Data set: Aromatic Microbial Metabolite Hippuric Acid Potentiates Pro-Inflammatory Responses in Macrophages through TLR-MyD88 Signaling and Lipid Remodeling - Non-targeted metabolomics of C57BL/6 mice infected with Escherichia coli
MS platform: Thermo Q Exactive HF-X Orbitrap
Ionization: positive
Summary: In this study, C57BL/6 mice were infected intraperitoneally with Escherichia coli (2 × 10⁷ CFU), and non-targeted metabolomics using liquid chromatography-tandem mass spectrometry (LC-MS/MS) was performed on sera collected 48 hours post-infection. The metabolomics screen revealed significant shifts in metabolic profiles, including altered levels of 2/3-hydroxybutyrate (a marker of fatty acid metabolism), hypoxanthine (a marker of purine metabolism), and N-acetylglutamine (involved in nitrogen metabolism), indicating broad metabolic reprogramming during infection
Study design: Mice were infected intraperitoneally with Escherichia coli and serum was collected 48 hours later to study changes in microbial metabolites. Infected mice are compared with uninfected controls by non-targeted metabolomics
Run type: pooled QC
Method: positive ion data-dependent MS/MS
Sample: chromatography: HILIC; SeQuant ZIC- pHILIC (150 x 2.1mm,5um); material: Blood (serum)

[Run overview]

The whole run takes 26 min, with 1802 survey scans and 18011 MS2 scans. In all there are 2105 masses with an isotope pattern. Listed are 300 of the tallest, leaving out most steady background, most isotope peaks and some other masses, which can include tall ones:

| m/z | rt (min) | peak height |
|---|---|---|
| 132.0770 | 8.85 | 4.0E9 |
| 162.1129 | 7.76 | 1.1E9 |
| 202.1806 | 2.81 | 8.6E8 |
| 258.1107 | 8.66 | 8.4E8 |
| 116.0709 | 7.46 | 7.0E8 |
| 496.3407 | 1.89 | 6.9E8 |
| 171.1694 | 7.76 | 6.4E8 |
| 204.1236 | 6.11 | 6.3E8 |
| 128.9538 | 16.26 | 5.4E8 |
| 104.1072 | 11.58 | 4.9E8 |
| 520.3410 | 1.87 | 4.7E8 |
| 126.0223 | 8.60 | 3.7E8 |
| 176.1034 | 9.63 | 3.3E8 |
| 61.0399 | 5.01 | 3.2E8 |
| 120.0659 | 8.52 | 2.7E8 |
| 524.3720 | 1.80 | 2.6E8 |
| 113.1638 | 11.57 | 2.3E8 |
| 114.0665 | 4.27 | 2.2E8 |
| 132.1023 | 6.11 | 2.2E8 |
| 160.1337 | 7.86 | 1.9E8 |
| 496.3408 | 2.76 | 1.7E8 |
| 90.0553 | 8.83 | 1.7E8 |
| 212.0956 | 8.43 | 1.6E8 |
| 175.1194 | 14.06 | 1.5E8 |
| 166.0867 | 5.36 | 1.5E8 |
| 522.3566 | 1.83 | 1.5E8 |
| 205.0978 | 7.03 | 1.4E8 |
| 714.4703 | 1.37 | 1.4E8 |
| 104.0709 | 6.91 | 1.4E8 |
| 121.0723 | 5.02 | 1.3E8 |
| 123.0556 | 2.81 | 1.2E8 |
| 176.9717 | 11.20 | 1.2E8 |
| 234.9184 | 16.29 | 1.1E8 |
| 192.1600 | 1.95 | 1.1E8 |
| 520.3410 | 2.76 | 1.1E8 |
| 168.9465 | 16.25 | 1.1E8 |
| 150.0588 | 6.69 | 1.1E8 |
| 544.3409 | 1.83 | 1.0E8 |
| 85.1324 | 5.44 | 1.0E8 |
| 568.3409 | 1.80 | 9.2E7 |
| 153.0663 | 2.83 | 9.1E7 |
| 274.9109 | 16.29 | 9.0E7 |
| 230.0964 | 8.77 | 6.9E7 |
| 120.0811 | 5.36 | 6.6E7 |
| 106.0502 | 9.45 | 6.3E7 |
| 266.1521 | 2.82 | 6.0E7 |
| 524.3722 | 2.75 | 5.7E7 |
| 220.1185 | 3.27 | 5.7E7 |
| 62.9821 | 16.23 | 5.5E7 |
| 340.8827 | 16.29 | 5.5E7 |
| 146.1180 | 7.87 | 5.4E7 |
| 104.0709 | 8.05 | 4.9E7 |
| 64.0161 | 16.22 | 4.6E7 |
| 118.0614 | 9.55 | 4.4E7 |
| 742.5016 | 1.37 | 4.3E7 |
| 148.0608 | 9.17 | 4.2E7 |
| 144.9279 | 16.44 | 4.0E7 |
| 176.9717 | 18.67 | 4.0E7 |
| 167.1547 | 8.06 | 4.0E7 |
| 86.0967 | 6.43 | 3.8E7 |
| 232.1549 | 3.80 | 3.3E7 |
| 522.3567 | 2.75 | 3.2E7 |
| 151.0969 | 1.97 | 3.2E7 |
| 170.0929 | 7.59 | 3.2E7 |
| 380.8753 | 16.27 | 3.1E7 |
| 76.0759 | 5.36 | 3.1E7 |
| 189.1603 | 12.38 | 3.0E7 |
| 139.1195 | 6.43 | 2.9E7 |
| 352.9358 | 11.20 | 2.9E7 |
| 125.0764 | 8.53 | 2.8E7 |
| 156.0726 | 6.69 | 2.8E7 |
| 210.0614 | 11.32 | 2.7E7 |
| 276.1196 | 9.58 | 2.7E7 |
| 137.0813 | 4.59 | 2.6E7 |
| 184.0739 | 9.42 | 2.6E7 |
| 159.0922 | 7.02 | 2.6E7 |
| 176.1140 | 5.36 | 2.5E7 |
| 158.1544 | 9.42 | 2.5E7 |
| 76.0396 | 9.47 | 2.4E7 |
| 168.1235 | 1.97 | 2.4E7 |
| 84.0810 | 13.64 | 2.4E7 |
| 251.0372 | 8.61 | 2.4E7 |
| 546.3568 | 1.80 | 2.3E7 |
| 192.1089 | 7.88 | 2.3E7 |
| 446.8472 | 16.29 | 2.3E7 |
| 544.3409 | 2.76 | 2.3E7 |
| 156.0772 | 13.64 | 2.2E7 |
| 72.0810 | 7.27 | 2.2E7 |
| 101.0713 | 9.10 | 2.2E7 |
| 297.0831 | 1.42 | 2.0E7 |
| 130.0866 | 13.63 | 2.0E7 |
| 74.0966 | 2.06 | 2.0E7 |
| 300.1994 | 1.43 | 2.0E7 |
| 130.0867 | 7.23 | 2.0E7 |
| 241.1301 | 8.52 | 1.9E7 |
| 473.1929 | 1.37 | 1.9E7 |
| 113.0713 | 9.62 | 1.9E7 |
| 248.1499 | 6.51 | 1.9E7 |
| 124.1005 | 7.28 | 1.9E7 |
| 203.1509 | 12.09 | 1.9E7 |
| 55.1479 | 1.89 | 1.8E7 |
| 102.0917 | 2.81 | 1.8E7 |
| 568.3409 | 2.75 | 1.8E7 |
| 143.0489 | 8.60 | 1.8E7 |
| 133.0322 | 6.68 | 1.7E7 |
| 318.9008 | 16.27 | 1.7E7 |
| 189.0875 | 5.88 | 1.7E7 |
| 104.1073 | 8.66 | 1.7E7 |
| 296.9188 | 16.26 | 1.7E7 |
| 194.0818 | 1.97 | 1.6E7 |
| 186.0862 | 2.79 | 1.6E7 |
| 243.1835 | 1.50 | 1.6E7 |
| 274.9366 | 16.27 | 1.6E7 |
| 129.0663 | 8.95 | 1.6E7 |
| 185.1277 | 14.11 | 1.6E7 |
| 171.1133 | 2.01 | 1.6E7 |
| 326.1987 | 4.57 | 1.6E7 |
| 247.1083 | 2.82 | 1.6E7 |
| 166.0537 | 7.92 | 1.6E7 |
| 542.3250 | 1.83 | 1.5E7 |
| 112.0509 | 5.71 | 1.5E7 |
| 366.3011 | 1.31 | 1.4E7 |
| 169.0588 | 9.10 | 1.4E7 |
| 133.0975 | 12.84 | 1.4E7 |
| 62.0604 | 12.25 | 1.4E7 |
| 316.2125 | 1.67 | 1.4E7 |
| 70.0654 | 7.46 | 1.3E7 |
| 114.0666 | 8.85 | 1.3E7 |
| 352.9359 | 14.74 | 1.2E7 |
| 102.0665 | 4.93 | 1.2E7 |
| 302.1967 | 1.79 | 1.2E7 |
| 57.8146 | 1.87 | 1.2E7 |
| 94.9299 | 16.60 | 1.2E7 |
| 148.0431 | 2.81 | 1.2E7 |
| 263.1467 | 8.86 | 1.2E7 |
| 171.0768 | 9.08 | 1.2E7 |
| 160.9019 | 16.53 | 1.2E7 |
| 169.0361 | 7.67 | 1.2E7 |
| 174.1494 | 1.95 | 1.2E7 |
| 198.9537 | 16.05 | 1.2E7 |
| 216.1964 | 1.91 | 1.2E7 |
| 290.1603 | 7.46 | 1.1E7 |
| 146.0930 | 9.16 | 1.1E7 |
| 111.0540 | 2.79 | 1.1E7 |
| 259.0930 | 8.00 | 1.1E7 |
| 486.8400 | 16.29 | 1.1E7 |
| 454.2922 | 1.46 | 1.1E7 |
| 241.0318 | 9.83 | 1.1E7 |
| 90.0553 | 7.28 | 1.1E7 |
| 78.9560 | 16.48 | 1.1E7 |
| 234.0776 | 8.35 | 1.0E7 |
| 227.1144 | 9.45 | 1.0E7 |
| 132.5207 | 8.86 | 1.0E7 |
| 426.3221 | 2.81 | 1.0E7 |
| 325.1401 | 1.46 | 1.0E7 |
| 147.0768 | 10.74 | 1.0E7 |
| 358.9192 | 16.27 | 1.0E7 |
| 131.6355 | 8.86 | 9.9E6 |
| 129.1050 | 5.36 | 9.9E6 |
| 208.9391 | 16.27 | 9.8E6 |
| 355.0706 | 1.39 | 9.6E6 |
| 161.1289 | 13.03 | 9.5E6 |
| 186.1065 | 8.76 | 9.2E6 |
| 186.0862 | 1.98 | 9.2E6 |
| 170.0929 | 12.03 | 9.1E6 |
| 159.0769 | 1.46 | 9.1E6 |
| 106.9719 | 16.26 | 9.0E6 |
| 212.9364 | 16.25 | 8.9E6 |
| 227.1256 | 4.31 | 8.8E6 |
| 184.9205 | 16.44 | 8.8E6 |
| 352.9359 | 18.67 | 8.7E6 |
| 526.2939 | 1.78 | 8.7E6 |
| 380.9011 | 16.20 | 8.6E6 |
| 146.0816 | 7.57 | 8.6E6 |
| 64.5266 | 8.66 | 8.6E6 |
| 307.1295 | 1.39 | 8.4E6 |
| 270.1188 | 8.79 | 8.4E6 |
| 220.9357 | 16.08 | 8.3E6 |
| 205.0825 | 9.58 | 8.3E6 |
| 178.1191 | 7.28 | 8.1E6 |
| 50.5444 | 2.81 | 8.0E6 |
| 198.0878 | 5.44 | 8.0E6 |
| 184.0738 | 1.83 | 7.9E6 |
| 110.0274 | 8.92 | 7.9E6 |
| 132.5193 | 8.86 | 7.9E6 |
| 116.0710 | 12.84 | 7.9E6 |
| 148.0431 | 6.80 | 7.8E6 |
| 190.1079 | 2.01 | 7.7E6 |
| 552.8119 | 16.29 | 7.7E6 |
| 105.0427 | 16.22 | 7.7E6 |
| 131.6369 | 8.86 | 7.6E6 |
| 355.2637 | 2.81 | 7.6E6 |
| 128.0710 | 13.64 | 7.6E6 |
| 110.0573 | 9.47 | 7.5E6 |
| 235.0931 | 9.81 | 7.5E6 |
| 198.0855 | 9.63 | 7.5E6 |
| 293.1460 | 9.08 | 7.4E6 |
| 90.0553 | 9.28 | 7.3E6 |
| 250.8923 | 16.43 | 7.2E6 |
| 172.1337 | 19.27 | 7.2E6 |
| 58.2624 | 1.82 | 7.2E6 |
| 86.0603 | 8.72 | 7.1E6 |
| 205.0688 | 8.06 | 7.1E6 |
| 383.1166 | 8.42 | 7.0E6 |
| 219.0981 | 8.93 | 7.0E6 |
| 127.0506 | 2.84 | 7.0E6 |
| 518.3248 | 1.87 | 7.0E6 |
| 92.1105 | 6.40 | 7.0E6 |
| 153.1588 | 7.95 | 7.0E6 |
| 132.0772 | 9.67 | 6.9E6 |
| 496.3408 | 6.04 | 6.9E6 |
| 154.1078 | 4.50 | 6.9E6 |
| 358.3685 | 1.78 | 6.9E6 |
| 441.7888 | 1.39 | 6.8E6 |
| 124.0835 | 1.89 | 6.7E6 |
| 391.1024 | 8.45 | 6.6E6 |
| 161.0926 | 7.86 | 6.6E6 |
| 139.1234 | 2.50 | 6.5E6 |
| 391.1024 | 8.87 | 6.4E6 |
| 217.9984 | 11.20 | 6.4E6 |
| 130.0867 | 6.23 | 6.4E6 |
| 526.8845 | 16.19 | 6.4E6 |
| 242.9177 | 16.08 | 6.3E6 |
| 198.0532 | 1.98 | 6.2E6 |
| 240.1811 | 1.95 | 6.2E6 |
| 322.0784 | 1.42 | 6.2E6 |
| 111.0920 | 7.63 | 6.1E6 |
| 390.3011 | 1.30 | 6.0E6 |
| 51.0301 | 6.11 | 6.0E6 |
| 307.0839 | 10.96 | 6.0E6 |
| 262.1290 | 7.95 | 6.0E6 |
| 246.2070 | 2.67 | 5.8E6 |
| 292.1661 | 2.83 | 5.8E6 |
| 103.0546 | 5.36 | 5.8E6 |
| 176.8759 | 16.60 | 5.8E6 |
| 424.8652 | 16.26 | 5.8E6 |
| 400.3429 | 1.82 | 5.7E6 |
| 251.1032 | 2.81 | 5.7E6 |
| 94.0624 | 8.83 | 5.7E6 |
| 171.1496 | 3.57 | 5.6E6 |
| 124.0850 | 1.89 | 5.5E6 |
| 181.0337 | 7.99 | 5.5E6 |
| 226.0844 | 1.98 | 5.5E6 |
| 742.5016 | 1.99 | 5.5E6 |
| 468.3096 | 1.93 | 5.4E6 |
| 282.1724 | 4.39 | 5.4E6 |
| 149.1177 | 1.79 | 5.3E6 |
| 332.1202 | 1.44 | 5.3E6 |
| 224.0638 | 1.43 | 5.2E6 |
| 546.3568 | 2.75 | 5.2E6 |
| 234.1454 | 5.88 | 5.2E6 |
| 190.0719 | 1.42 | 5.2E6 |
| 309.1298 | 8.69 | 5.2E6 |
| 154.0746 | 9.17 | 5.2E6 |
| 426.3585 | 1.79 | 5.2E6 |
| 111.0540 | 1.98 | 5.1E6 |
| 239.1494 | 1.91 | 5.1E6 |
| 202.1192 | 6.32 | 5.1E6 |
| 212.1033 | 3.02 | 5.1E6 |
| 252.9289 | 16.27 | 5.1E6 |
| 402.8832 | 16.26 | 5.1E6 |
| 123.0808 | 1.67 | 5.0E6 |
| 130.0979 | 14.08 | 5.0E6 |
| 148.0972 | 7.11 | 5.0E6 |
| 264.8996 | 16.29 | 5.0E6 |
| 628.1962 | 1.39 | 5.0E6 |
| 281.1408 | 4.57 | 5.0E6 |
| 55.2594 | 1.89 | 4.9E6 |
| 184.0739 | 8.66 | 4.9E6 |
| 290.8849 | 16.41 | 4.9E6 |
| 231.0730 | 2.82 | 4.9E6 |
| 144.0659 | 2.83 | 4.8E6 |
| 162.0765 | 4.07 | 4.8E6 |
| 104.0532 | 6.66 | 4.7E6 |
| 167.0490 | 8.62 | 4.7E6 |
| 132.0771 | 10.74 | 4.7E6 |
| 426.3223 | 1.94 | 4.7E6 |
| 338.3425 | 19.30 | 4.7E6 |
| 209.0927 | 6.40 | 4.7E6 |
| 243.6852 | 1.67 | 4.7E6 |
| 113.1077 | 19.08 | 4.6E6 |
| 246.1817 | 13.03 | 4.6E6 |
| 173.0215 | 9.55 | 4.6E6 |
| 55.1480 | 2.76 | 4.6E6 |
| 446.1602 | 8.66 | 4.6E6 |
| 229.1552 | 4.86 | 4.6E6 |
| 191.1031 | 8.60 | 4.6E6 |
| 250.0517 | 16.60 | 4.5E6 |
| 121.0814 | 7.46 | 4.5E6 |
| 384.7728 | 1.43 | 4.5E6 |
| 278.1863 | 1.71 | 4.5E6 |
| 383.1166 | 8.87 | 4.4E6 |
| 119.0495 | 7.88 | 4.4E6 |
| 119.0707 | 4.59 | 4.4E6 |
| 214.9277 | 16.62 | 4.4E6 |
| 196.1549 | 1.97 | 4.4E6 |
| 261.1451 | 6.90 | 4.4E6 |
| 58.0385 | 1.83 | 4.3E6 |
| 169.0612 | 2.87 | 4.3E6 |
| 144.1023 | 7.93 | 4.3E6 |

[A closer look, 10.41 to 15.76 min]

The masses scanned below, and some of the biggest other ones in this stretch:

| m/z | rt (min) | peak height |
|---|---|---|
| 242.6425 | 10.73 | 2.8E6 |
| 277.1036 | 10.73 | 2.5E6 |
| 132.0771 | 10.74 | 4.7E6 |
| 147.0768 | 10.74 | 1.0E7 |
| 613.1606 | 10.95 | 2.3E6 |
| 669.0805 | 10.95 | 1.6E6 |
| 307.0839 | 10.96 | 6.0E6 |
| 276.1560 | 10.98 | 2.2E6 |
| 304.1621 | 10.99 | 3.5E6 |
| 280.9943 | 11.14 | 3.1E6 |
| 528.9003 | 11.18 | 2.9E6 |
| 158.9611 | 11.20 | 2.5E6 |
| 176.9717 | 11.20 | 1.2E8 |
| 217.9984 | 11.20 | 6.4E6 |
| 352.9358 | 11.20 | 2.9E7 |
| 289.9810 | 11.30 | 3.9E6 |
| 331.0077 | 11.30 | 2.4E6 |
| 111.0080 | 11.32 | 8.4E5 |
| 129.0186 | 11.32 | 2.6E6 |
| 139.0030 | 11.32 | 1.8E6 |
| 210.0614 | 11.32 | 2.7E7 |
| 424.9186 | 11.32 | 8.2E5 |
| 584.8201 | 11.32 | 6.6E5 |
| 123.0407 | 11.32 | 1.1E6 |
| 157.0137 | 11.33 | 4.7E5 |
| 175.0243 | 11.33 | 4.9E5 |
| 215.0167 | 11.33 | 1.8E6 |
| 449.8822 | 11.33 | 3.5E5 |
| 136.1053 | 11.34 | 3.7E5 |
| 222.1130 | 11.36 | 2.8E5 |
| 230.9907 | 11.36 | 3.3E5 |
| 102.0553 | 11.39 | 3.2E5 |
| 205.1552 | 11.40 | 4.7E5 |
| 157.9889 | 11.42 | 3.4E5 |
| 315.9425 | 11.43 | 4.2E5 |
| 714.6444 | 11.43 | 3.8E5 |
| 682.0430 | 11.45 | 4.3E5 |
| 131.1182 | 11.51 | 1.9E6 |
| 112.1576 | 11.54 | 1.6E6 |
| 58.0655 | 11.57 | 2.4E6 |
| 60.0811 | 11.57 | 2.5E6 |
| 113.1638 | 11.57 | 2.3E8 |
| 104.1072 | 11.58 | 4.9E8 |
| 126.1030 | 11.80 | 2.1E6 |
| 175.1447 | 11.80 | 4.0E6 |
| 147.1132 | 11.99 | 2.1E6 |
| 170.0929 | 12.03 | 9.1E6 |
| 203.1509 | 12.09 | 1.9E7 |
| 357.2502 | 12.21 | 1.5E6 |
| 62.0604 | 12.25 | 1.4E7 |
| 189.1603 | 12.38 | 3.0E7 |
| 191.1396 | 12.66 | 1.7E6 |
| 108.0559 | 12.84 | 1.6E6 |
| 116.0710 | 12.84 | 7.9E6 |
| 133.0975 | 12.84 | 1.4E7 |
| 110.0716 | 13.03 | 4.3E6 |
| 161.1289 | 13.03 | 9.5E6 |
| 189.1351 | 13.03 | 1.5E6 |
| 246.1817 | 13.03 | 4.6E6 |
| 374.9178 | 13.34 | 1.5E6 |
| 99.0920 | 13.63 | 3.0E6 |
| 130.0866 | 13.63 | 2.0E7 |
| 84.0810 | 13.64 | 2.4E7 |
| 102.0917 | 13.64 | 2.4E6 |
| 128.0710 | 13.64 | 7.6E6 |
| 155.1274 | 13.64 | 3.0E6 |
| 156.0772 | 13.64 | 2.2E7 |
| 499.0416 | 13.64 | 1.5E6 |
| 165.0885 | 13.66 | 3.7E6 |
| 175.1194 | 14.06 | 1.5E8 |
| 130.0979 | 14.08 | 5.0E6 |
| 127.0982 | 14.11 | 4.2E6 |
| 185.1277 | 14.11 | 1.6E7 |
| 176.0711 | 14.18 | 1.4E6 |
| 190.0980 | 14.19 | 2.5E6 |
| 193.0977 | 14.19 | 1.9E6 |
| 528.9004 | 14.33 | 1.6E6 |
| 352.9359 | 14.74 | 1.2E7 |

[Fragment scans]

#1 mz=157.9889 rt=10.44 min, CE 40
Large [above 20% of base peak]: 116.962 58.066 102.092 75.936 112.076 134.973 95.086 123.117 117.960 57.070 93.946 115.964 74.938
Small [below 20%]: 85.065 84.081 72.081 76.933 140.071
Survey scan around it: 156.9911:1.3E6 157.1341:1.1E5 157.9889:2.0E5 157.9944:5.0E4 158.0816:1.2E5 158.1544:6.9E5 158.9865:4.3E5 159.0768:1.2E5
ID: Not annotated. The spectrum may be mixed.

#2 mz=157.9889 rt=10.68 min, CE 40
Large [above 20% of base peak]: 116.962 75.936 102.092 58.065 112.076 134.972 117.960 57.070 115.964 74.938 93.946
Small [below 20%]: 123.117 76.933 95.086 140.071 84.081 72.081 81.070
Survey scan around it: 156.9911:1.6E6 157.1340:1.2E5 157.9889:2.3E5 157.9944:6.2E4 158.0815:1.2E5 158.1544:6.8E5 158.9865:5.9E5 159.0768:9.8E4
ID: No confident match or formula. The spectrum may be mixed.

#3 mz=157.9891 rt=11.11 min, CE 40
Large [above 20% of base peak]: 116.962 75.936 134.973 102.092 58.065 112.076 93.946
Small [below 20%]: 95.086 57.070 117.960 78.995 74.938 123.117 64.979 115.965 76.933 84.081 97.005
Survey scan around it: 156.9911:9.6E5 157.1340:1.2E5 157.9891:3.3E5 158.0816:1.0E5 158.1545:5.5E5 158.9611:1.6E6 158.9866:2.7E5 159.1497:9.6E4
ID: Unknown. The spectrum may be mixed.

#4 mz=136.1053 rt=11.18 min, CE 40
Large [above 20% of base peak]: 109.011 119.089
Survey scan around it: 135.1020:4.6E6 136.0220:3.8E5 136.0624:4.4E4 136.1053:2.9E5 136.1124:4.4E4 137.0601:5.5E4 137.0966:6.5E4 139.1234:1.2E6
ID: Ion formula C6H15O3+; adduct and structure open. The selected precursor is its M+1 isotope peak. The spectrum may be mixed.

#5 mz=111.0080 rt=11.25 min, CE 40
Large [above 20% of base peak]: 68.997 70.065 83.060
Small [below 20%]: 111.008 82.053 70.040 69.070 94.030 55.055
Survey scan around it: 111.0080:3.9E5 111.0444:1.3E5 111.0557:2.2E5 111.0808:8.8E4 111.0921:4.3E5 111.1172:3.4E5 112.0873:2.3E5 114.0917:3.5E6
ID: Losses from the precursor: C2H2O to 68.997. The spectrum may be mixed.

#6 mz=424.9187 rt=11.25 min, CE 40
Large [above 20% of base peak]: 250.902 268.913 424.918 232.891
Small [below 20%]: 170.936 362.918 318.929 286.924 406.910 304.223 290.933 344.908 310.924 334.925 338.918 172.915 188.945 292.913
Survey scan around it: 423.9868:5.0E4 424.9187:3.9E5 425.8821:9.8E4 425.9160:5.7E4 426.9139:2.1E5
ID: Reads as inorganic or metal-containing ion. Estimated probability 0.80.

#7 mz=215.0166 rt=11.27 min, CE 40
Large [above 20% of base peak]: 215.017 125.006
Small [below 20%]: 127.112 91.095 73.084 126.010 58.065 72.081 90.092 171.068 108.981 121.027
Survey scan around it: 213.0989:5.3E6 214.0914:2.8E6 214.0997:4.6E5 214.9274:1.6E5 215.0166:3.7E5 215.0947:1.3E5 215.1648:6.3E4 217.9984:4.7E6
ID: Ion formula probably C6H8NaO7+. Another ion of the same compound would help confirm this. The spectrum may be mixed.

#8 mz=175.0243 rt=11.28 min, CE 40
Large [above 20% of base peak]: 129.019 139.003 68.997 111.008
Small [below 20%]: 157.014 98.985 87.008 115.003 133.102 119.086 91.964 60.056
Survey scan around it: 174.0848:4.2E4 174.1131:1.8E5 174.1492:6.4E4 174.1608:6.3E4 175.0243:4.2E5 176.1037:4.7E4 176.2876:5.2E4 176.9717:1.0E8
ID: Ion formula C6H7O6+; adduct and structure open. Estimated probability 1.00.
Peak assignments: 157.014 C6H5O5+ (H2O lost) | 129.019 C5H5O4+ (CH2O2 lost) | 115.003 C4H3O4+ (C2H4O2 lost) | 111.008 C5H3O3+ (CH2O2 + H2O lost) | 87.008 C3H3O3+ (C3H4O3 lost) | 68.997 C3HO2+

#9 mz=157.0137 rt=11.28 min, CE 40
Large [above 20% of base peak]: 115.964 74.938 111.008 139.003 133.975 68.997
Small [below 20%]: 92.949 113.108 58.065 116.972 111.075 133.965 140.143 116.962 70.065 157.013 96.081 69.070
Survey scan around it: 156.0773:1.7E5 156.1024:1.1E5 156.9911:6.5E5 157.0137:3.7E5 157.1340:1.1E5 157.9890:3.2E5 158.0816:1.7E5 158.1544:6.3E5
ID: Appears at about the same time as scan 8, and together they fit one molecule, C6H6O6, as [M+H]+ there and [M+H-H2O]+ here. The ion is then C6H5O5+.

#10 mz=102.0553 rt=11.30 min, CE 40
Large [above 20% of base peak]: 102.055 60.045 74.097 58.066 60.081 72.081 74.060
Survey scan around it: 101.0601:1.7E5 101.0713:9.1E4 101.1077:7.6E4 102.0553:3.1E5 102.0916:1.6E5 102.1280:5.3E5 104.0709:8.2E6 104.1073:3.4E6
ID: Ion formula C4H8NO2+; adduct and structure open. Estimated probability 1.00.
Peak assignments: 102.055 C4H8NO2+ (precursor) | 74.060 C3H8NO+ (CO lost) | 60.045 C2H6NO+ (C2H2O lost) | 58.066 C3H8N+ (CO2 lost)

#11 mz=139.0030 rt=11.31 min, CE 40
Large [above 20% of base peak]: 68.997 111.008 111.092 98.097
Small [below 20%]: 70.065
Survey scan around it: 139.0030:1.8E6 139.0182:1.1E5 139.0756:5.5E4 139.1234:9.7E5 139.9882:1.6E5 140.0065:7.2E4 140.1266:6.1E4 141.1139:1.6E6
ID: Elutes with scan 9, and the two masses fit one molecule, C6H4O5, as [M+H]+ there and [M+H-H2O]+ here. From this scan alone: Losses from the precursor: CO to 111.008. By mass alone: 111.008 C5H3O3+.

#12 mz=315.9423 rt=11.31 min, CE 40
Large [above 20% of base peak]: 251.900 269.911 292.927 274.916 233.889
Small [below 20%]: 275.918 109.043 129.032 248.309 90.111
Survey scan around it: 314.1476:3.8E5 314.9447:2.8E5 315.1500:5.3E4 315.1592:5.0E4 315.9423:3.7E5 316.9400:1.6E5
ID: Reads as inorganic or metal-containing ion. Estimated probability 0.80.

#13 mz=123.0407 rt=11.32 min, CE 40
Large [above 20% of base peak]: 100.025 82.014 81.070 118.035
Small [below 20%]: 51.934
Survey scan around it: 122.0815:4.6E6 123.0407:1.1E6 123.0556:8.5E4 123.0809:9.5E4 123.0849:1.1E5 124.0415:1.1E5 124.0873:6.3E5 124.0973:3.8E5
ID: Likely magnesium adduct ion: MgC4H7N2O+. A better scan would help confirm this. Estimated probability 0.90.

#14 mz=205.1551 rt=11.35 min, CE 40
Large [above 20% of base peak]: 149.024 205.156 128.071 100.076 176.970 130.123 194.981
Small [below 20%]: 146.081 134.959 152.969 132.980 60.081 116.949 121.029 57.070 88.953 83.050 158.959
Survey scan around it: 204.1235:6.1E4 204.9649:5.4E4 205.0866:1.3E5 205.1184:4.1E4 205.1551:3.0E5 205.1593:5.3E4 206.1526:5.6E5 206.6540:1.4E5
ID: Ion formula probably C9H21N2O3+. This spectrum alone may not be enough to confirm it. Some main peaks are unassigned, so the spectrum may be mixed.

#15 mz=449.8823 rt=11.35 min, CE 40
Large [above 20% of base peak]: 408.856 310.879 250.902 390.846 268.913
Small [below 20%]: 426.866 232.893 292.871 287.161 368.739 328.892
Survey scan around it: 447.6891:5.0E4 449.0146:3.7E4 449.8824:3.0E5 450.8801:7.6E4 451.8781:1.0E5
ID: Reads as inorganic or metal-containing ion. Estimated probability 0.80.

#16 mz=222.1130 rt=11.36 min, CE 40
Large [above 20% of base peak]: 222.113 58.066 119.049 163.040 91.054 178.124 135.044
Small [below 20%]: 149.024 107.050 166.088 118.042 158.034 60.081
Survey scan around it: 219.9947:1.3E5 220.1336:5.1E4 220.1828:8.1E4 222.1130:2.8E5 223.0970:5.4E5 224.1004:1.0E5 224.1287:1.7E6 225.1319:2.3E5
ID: Ion formula C12H16NO3+; adduct and structure open. Estimated probability 1.00.
Peak assignments: 222.113 C12H16NO3+ (precursor) | 178.124 C11H16NO+ (CO2 lost) | 166.088 C9H12NO2+ (C3H4O lost) | 163.040 C9H7O3+ (C3H9N lost) | 149.024 C8H5O3+ (C4H11N lost) | 135.044 C8H7O2+ (C4H9NO lost) | 119.049 C8H7O+ | 118.042 C8H6O+• | 107.050 C7H7O+ | 91.054 C7H7+ | 60.081 C3H10N+ | 58.066 C3H8N+

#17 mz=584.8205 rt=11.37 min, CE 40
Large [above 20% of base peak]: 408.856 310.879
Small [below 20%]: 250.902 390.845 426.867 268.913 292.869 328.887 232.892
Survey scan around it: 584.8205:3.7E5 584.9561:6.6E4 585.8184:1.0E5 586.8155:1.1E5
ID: Reads as inorganic or metal-containing ion. Estimated probability 0.80.

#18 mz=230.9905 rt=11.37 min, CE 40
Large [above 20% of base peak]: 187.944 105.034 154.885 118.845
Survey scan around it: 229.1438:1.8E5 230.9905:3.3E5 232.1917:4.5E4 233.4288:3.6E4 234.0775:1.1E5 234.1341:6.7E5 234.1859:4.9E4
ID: Comes out with scan 7, and the two masses fit one molecule, C6H8O7, as [M+Na]+ there and [M+K]+ here. That would make the ion C6H8KO7+.

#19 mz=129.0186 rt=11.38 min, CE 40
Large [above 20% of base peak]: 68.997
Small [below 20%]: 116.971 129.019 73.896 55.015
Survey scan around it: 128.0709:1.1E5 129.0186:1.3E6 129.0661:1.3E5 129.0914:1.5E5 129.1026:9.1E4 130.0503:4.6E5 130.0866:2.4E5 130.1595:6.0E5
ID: Ion formula C5H5O4+; adduct and structure open. Estimated probability 0.98.
Peak assignments: 129.019 C5H5O4+ (precursor) | 68.997 C3HO2+ (C2H4O2 lost)

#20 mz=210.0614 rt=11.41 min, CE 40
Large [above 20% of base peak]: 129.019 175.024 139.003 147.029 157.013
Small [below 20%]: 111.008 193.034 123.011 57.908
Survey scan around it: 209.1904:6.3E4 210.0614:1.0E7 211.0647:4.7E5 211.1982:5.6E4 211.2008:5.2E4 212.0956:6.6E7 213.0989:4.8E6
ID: Elutes with scan 7, and the two masses fit one molecule, C6H8O7, as [M+Na]+ there and [M+NH4]+ here. [M+NH4]+ of Citric acid (C6H8O7); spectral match. O=C(O)CC(O)(CC(=O)O)C(=O)O.
Peak assignments: 193.034 C6H9O7+ (NH3 lost) | 175.024 C6H7O6+ (H2O + NH3 lost) | 157.013 C6H5O5+ (2 H2O + NH3 lost) | 147.029 C5H7O5+ (CH5NO2 lost) | 129.019 C5H5O4+ | 111.008 C5H3O3+

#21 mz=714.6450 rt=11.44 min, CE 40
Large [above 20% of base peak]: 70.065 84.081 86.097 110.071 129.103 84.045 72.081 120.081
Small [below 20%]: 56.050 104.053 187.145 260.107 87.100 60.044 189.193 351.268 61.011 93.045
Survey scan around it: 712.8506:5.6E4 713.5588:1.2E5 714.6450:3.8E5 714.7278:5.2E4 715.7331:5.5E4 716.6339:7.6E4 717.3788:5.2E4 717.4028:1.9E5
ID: By mass alone: 129.103 C6H13N2O+, 120.081 C8H10N+, 110.071 C5H8N3+, 93.045 C5H5N2+, 86.097 C5H12N+, 84.081 C5H10N+, 84.045 C4H6NO+, 72.081 C4H10N+, 70.065 C4H8N+, 60.044 C2H6NO+, 56.050 C3H6N+. Possible markers: 120.081 (phenylalanine immonium), 110.071 (histidine immonium), 86.097 (leucine or isoleucine immonium).

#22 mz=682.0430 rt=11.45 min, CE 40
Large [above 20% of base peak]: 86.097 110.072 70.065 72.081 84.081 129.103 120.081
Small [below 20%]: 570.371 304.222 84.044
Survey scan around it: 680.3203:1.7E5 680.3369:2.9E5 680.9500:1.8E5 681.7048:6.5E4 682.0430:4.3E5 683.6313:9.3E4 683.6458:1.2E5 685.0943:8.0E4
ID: By mass alone: 129.103 C6H13N2O+, 120.081 C8H10N+, 110.072 C5H8N3+, 86.097 C5H12N+, 84.081 C5H10N+, 84.044 C4H6NO+, 72.081 C4H10N+, 70.065 C4H8N+. Possible markers: 120.081 (phenylalanine immonium), 110.072 (histidine immonium), 86.097 (leucine or isoleucine immonium).

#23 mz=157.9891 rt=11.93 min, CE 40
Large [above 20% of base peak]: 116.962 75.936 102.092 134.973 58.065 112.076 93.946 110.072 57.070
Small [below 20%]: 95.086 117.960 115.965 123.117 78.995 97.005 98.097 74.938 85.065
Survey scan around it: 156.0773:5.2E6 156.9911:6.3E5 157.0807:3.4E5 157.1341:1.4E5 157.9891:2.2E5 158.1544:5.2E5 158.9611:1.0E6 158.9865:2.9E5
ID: No confident match or formula. The spectrum may be mixed.

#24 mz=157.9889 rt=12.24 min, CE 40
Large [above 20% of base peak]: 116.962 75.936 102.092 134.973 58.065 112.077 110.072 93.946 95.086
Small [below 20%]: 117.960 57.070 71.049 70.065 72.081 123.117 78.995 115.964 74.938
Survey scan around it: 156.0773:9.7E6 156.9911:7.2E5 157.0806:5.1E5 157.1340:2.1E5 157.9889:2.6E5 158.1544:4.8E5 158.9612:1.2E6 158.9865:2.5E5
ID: Unknown. The spectrum may be mixed.

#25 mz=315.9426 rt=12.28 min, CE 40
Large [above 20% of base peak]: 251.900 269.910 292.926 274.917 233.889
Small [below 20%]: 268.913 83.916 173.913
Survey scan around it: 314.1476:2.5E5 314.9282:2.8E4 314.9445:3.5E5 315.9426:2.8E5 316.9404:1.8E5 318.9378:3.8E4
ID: Reads as inorganic or metal-containing ion. Estimated probability 0.80.

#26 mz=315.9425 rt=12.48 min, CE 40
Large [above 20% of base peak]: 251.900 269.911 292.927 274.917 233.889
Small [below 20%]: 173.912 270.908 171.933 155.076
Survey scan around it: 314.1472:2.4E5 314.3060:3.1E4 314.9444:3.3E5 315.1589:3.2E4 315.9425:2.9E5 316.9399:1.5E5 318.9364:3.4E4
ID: Reads as inorganic or metal-containing ion. Estimated probability 0.80.

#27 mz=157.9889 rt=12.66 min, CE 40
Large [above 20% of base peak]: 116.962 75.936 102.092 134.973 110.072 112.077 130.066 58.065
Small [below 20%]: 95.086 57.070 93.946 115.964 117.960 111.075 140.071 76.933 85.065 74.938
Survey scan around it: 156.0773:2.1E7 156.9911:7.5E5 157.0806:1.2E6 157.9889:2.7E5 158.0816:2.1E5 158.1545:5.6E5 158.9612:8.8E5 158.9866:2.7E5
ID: No confident match or formula. The spectrum may be mixed.

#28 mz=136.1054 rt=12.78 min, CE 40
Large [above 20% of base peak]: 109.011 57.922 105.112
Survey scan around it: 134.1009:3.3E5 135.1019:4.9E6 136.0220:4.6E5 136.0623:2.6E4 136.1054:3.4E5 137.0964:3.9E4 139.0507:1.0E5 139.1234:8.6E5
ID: Ion formula probably C6H15O3+. The selected precursor is its M+1 isotope peak. The spectrum may be mixed.

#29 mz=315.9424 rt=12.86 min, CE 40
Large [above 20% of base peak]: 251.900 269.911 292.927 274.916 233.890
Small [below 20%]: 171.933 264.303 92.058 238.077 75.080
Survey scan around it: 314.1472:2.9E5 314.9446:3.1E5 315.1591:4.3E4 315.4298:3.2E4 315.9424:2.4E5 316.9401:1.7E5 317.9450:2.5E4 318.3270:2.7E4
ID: Reads as inorganic or metal-containing ion. Estimated probability 0.80.

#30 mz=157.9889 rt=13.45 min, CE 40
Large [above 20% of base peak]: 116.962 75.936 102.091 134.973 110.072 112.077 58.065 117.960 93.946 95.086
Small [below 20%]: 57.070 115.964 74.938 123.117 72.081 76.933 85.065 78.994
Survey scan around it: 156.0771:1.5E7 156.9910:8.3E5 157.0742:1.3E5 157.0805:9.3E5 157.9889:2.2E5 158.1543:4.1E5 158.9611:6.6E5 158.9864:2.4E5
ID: Not annotated. The spectrum may be mixed.

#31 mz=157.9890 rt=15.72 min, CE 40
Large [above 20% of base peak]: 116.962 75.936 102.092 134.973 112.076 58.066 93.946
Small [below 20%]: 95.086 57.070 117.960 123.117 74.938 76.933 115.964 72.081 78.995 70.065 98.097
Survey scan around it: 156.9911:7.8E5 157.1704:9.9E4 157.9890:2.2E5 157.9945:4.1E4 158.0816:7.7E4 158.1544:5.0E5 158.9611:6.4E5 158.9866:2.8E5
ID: Unassigned. The spectrum may be mixed.

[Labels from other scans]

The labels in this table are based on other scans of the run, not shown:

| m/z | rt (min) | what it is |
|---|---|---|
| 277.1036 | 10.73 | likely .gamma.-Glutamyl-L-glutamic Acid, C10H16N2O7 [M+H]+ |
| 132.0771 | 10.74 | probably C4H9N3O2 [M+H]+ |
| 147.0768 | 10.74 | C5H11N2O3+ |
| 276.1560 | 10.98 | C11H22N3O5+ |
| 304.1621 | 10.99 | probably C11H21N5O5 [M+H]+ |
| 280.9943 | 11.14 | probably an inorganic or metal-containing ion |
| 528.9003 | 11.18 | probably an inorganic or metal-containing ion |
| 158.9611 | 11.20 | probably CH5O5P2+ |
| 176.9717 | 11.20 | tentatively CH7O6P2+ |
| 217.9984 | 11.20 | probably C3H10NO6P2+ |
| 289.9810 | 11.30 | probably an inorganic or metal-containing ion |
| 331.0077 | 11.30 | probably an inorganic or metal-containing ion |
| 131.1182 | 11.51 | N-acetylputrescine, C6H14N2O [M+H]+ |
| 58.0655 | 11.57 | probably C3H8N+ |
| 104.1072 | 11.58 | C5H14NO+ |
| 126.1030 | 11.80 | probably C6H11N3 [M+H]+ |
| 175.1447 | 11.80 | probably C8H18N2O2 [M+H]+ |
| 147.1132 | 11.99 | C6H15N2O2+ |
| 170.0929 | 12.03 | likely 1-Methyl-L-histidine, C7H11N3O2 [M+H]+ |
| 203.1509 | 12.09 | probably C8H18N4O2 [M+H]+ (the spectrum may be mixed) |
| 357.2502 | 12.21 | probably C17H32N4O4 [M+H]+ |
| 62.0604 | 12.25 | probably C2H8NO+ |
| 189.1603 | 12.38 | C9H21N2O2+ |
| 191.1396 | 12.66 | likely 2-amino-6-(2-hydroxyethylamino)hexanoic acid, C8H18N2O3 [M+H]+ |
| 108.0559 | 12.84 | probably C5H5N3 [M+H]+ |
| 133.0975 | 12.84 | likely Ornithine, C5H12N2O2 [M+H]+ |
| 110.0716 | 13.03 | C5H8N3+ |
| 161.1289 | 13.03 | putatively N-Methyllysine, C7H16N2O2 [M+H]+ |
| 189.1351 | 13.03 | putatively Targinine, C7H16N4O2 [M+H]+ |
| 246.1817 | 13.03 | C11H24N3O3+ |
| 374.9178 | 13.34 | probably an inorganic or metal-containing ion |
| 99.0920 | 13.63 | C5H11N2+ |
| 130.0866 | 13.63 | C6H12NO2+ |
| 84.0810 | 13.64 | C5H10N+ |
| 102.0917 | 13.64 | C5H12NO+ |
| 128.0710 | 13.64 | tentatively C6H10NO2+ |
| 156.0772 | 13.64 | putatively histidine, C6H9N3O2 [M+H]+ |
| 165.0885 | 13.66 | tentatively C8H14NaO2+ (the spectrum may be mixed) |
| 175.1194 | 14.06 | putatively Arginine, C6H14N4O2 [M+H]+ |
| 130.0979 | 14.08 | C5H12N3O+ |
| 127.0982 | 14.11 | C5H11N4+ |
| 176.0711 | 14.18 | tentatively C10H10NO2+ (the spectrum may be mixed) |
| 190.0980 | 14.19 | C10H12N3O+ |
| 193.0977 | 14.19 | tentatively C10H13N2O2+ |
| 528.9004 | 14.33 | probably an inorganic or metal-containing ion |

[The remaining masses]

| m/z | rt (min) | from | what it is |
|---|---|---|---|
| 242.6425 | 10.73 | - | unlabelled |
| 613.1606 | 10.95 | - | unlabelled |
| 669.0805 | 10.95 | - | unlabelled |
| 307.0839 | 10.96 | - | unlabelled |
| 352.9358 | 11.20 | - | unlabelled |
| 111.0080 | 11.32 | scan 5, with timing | probably an in-source fragment of the molecule that gives 210.0614 (putatively Citric acid) |
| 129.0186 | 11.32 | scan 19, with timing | C5H5O4+, probably an in-source fragment of the molecule that gives 210.0614 (putatively Citric acid) |
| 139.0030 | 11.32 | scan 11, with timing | probably an in-source fragment of the molecule that gives 210.0614 (putatively Citric acid) |
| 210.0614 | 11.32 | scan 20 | putatively Citric acid, C6H8O7 [M+NH4]+ |
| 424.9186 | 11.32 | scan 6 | probably an inorganic or metal-containing ion |
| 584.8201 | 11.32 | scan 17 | probably an inorganic or metal-containing ion |
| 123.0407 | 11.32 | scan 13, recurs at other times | probably a magnesium adduct ion (perhaps background, or a peak's tail) |
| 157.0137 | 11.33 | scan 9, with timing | C6H5O5+, probably an in-source fragment of the molecule that gives 210.0614 (putatively Citric acid) |
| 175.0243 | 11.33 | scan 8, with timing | probably [M+H-H2O]+ of the molecule that gives 210.0614 (putatively Citric acid) |
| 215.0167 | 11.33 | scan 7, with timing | probably [M+Na]+ of the molecule that gives 210.0614 (putatively Citric acid) |
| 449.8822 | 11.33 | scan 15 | probably an inorganic or metal-containing ion |
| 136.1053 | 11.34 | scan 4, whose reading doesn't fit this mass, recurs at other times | unlabelled (perhaps background, or a peak's tail) |
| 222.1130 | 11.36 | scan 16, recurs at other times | C12H16NO3+ (perhaps background, or a peak's tail) |
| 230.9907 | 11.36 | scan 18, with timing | probably [M+K]+ of the molecule that gives 210.0614 (putatively Citric acid) |
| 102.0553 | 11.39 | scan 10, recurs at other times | C4H8NO2+ (perhaps background, or a peak's tail) |
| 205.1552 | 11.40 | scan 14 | tentatively C9H21N2O3+ (the spectrum may be mixed) |
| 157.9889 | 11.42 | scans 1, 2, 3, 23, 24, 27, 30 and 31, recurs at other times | unlabelled (perhaps background, or a peak's tail) |
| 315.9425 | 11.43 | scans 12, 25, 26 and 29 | probably an inorganic or metal-containing ion |
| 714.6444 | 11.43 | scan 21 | unlabelled |
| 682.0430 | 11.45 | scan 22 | unlabelled |
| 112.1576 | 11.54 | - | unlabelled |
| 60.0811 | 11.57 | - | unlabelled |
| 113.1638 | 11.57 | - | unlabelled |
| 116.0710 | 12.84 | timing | probably [M+H-NH3]+ of the molecule that gives 133.0975 (likely Ornithine) |
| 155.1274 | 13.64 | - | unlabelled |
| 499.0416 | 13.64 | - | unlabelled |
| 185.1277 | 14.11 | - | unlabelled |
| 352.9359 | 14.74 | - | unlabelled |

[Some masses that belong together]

- At 11.32 min, 8 masses probably come from one molecule, putatively Citric acid (C6H8O7): 210.0614 [M+NH4]+, 215.0167 [M+Na]+, 230.9907 [M+K]+, 175.0243 [M+H-H2O]+, 111.0080 fragment, 129.0186 fragment, 139.0030 fragment and 157.0137 fragment.
- At 12.84 min, 2 masses probably come from one molecule, likely Ornithine (C5H12N2O2): 133.0975 [M+H]+ and 116.0710 [M+H-NH3]+.